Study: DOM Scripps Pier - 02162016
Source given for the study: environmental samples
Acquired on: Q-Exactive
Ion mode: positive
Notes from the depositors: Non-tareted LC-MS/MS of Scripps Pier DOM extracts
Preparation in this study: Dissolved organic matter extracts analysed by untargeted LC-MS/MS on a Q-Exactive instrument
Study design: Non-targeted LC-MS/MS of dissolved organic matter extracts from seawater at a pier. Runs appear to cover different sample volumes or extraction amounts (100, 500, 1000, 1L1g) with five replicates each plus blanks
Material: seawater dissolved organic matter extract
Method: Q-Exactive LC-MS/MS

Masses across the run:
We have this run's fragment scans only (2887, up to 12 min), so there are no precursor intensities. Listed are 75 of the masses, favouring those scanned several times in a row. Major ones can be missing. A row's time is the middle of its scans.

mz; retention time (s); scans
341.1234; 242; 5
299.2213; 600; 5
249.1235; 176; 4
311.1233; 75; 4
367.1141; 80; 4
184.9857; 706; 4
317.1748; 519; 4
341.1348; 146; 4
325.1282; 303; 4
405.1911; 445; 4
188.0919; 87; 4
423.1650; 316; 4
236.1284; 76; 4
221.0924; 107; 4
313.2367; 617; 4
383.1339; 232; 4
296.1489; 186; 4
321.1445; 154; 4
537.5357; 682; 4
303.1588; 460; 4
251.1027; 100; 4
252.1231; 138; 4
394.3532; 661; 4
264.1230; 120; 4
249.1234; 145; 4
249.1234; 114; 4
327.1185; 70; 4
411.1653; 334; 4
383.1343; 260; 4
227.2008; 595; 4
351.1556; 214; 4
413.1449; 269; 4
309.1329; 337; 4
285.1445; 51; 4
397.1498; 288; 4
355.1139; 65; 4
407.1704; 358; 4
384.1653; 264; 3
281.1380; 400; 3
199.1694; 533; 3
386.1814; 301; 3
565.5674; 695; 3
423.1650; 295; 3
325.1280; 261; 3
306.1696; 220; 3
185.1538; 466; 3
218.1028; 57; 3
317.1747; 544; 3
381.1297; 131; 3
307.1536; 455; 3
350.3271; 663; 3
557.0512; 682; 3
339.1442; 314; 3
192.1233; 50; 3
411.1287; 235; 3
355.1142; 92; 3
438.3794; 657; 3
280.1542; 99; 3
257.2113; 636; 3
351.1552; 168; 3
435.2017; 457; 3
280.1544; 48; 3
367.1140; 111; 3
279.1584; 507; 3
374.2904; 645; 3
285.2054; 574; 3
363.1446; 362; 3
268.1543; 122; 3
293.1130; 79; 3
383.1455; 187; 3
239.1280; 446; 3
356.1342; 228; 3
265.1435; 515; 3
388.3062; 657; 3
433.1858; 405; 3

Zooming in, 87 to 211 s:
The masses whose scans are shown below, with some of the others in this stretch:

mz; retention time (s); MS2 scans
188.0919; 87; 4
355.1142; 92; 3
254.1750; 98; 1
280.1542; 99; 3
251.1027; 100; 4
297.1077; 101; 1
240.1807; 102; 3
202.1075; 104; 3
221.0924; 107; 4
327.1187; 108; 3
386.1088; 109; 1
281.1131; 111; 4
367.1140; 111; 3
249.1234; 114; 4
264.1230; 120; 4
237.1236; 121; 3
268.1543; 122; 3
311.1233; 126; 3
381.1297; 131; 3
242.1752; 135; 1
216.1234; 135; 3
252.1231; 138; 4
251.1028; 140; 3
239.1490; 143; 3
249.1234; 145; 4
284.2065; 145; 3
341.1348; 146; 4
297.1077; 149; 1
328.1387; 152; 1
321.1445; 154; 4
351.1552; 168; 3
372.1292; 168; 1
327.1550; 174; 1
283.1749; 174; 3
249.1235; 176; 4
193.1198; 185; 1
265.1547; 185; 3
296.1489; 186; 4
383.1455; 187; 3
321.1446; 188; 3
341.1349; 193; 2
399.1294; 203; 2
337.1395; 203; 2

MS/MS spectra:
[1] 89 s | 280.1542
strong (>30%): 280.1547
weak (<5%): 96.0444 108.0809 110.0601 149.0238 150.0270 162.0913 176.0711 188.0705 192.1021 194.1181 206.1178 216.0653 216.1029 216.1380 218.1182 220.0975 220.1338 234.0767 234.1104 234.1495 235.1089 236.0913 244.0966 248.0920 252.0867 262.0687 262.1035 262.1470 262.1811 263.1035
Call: Tentative composition C15H22NO4+.

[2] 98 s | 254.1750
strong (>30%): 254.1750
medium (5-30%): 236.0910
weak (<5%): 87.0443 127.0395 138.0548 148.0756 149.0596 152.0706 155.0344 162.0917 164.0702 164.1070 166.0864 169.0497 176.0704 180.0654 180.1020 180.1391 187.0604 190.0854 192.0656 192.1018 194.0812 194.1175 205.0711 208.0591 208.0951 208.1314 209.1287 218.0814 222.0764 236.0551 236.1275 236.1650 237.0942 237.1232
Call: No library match. No confident formula. Precursor loses H2O to 236.1650. Low-mass fragments fit 164.1070 C10H14NO+, 152.0706 C8H10NO2+, 138.0548 C7H8NO2+, 127.0395 C6H7O3+, 87.0443 C4H7O2+.

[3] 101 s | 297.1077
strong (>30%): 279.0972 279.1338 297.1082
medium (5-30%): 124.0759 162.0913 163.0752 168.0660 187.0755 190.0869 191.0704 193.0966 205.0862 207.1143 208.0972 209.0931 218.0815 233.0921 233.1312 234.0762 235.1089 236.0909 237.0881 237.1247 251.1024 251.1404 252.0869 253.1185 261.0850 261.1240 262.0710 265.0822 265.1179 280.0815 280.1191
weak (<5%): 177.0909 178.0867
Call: Likely formula C13H16N2O6 ([M+H]+, ion C13H17N2O6+). Estimated probability 0.85.
Annotated peaks: 124.0759 = C7H10NO+; 162.0913 = C10H12NO+; 163.0752 = C10H11O2+; 168.0660 = C8H10NO3+; 177.0909 = C11H13O2+; 178.0867 = C10H12NO2+; 187.0755 = C12H11O2+; 190.0869 = C11H12NO2+; 191.0704 = C11H11O3+; 193.0966 = C10H13N2O2+; 205.0862 = C12H13O3+; 208.0972 = C11H14NO3+; 209.0931 = C10H13N2O3+; 218.0815 = C12H12NO3+; 233.0921 = C12H13N2O3+; 234.0762 = C12H12NO4+; 235.1089 = C12H15N2O3+; 237.0881 = C11H13N2O4+; 251.1024 = C12H15N2O4+; 252.0869 = C12H14NO5+; 253.1185 = C12H17N2O4+; 262.0710 = C13H12NO5+; 265.0822 = C12H13N2O5+; 279.0972 = C13H15N2O5+; 280.0815 = C13H14NO6+; 297.1082 = C13H17N2O6+ precursor

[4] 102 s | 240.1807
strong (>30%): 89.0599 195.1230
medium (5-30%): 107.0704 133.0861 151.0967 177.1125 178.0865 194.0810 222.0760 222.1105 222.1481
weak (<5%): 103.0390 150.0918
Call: Likely formula C10H22O5 ([M+NH4]+, ion C10H26NO5+). This scan alone may not settle the call. Estimated probability 0.85.
Annotated peaks: 89.0599 = C4H9O2+; 103.0390 = C4H7O3+; 107.0704 = C4H11O3+; 151.0967 = C6H15O4+; 177.1125 = C8H17O4+; 195.1230 = C8H19O5+

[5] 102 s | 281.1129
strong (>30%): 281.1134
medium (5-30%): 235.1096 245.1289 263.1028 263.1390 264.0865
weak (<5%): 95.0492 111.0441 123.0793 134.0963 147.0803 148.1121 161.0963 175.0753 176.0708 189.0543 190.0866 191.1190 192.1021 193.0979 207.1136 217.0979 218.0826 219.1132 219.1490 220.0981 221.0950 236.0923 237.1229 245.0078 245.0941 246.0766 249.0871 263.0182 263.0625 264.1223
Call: Tentative composition C13H17N2O5+. This scan alone may not settle the call.

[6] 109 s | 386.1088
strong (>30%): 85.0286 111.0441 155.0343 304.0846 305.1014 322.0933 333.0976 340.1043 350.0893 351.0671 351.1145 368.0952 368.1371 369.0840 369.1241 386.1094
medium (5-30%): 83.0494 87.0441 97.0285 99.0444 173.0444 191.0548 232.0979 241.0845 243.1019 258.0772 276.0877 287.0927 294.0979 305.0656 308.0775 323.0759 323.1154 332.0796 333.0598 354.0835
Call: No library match. No confident formula. Precursor loses CH4O to 354.0835, CH2O2 to 340.1043, CH2O2 + H2O to 322.0933. Low-mass fragments fit 155.0343 C7H7O4+, 111.0441 C6H7O2+, 99.0444 C5H7O2+, 97.0285 C5H5O2+, 87.0441 C4H7O2+, 85.0286 C4H5O2+, 83.0494 C5H7O+.

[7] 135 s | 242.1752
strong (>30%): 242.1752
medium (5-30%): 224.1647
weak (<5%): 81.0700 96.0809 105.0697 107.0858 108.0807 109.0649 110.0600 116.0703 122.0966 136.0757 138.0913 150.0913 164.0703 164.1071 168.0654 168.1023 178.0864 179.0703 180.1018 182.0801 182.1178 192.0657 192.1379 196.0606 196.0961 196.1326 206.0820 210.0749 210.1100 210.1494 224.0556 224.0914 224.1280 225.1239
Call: Likely formula C13H23NO3 ([M+H]+, ion C13H24NO3+). Estimated probability 0.71.
Annotated peaks: 81.0700 = C6H9+; 96.0809 = C6H10N+; 105.0697 = C8H9+; 107.0858 = C8H11+; 108.0807 = C7H10N+; 109.0649 = C7H9O+; 110.0600 = C6H8NO+; 116.0703 = C5H10NO2+; 122.0966 = C8H12N+; 138.0913 = C8H12NO+; 164.1071 = C10H14NO+; 168.1023 = C9H14NO2+; 180.1018 = C10H14NO2+; 182.1178 = C10H16NO2+; 192.1379 = C12H18NO+; 196.1326 = C11H18NO2+; 210.1494 = C12H20NO2+; 224.1647 = C13H22NO2+; 242.1752 = C13H24NO3+ precursor

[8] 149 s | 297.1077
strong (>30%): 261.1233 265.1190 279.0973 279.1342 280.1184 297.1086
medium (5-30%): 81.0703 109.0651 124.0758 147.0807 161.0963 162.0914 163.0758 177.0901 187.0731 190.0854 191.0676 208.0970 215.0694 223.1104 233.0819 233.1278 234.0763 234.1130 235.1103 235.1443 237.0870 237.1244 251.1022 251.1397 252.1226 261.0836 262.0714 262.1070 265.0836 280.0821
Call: Likely formula C13H16N2O6 ([M+H]+, ion C13H17N2O6+).

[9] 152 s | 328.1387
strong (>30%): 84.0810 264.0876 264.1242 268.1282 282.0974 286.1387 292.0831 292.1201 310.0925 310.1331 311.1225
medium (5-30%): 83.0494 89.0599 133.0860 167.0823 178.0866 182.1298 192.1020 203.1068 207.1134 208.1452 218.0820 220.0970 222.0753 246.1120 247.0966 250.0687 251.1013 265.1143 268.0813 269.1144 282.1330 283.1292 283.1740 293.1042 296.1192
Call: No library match. No confident formula. Precursor loses CH2O2 to 282.1330, C2H6O to 282.0974. Low-mass fragments fit 133.0860 C6H13O3+, 89.0599 C4H9O2+, 84.0810 C5H10N+, 83.0494 C5H7O+. Possible markers: 133.0860 (polyethylene glycol unit), 89.0599 (polyethylene glycol unit), 84.0810 (lysine or pipecolate immonium).

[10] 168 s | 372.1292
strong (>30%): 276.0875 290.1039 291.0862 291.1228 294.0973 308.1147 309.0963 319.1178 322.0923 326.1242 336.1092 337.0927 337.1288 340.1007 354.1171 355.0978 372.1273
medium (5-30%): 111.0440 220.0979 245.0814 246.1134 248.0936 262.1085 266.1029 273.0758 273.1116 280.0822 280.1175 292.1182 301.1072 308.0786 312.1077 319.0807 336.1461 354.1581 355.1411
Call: Composition C16H22NO9+; not identified further. Estimated probability 0.99.
Annotated peaks: 111.0440 = C6H7O2+; 220.0979 = C12H14NO3+; 245.0814 = C14H13O4+; 246.1134 = C14H16NO3+; 262.1085 = C14H16NO4+; 266.1029 = C13H16NO5+; 273.0758 = C15H13O5+; 276.0875 = C14H14NO5+; 280.0822 = C13H14NO6+; 280.1175 = C14H18NO5+; 291.0862 = C15H15O6+; 292.1182 = C15H18NO5+; 294.0973 = C14H16NO6+; 312.1077 = C14H18NO7+; 322.0923 = C15H16NO7+; 326.1242 = C15H20NO7+; 336.1092 = C16H18NO7+; 337.0927 = C16H17O8+; 372.1273 = C16H22NO9+ precursor

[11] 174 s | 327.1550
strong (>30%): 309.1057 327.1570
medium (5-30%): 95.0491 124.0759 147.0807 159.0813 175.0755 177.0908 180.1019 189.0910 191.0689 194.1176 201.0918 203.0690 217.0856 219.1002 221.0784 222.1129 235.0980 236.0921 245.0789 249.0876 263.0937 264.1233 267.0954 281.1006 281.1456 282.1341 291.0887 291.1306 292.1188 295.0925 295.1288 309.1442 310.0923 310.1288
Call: Composition C15H23N2O6+; not identified further. Estimated probability 0.99.
Annotated peaks: 95.0491 = C6H7O+; 124.0759 = C7H10NO+; 147.0807 = C10H11O+; 159.0813 = C11H11O+; 175.0755 = C11H11O2+; 177.0908 = C11H13O2+; 180.1019 = C10H14NO2+; 189.0910 = C12H13O2+; 194.1176 = C11H16NO2+; 201.0918 = C13H13O2+; 217.0856 = C13H13O3+; 222.1129 = C12H16NO3+; 236.0921 = C12H14NO4+; 249.0876 = C12H13N2O4+; 264.1233 = C14H18NO4+; 282.1341 = C14H20NO5+; 292.1188 = C15H18NO5+; 295.1288 = C14H19N2O5+; 309.1442 = C15H21N2O5+; 310.1288 = C15H20NO6+; 327.1570 = C15H23N2O6+ precursor

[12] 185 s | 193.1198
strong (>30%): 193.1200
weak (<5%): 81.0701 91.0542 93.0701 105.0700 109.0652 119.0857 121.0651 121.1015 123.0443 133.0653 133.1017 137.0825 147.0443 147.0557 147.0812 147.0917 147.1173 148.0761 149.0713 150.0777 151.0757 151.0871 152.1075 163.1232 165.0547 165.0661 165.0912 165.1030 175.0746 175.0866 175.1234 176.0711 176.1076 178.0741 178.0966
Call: Tentative composition C8H13N6+. The call may need more than this one scan.

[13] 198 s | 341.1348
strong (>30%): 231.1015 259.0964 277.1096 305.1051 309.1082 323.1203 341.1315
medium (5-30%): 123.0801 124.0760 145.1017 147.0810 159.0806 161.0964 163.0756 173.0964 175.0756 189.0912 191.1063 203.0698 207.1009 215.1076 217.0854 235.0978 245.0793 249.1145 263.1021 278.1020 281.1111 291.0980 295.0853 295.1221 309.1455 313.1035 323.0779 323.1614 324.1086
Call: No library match. No confident formula. Precursor loses NH3 to 324.1086, C2H4 to 313.1035, CH4O to 309.1082. Low-mass fragments fit 145.1017 C11H13+, 124.0760 C7H10NO+.

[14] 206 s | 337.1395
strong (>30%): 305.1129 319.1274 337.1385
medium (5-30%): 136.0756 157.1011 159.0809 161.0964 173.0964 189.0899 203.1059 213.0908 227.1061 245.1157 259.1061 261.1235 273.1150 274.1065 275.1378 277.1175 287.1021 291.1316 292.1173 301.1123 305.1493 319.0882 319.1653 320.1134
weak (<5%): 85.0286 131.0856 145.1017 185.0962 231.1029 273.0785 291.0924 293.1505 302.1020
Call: Composition C16H21N2O6+; not identified further.

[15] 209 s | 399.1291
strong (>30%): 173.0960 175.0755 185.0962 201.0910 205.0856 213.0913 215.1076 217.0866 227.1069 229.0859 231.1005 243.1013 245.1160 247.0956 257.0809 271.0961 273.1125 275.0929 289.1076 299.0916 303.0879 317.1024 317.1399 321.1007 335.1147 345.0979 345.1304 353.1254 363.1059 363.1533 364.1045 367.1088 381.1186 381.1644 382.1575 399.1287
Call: Reads as calcium adduct ion (CaC15H28O8Na+). Estimated probability 0.84.

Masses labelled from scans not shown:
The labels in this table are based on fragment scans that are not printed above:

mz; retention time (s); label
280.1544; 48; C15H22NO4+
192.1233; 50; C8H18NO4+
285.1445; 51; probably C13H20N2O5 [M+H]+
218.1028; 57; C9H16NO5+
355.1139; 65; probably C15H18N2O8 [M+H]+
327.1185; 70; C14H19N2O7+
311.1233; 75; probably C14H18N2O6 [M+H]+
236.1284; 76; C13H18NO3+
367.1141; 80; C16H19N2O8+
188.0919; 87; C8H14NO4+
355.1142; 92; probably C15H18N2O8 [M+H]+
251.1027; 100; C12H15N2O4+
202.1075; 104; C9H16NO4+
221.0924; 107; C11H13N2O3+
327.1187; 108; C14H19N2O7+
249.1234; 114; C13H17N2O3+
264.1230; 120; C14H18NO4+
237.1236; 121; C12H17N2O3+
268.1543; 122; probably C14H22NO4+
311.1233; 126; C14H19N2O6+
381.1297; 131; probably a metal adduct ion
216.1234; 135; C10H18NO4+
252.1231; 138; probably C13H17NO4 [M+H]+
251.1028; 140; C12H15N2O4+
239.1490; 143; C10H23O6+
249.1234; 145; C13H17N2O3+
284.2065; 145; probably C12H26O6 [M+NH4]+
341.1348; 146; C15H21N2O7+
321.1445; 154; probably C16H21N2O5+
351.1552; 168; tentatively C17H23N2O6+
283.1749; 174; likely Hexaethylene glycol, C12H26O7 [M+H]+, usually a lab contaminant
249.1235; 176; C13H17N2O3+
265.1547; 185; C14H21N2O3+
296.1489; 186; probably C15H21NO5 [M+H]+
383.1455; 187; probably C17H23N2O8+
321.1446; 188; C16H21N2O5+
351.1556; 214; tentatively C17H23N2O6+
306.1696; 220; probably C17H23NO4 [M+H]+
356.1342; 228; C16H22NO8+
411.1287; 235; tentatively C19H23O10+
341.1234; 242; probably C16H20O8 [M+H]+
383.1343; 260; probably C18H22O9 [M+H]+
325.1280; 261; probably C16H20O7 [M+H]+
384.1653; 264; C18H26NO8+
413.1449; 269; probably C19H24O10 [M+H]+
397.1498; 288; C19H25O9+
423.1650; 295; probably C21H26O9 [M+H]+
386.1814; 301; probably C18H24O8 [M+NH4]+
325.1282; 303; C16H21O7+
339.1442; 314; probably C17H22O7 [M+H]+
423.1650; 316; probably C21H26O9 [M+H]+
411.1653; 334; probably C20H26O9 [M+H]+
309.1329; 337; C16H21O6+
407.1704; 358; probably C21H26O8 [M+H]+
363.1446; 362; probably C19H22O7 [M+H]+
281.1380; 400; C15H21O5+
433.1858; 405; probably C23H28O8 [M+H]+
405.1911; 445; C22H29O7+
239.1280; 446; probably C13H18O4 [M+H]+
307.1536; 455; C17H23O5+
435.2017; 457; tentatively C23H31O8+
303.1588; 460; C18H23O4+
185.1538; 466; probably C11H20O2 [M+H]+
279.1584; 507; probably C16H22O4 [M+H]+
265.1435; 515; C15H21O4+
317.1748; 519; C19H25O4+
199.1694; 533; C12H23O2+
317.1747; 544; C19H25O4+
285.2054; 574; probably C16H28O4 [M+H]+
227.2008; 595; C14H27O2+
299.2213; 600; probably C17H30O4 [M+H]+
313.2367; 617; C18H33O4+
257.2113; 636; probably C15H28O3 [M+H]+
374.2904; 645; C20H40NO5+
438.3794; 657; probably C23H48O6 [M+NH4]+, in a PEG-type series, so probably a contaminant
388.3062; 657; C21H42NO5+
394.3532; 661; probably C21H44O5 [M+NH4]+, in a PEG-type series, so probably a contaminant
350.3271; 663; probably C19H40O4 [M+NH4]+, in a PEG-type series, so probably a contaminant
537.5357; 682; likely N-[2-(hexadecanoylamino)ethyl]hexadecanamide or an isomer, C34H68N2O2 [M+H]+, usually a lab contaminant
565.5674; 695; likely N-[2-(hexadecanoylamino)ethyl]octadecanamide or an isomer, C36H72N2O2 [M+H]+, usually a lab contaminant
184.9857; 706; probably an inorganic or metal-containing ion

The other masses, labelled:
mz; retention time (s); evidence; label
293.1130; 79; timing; probably [M+H-H2O]+ of the molecule that gives 311.1233 (C14H18N2O6)
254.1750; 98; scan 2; unknown
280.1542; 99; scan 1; tentatively C15H22NO4+
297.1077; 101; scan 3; probably C13H16N2O6 [M+H]+
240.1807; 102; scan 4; probably C10H22O5 [M+NH4]+
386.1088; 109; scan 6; unknown
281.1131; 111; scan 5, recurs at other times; tentatively C13H17N2O5+ (perhaps background, or a peak's tail)
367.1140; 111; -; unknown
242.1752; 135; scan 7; probably C13H23NO3 [M+H]+
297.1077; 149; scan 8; probably C13H16N2O6 [M+H]+
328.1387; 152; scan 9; unknown
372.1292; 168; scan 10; C16H22NO9+
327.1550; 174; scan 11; C15H23N2O6+
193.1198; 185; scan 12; tentatively C8H13N6+
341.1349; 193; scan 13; unknown
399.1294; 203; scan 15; probably a calcium adduct ion
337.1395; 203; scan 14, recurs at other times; probably C16H21N2O6+ (perhaps background, or a peak's tail)
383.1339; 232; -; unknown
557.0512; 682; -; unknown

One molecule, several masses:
- At 75 s, 2 masses probably come from one molecule, C14H18N2O6: 311.1233 [M+H]+ and 293.1130 [M+H-H2O]+.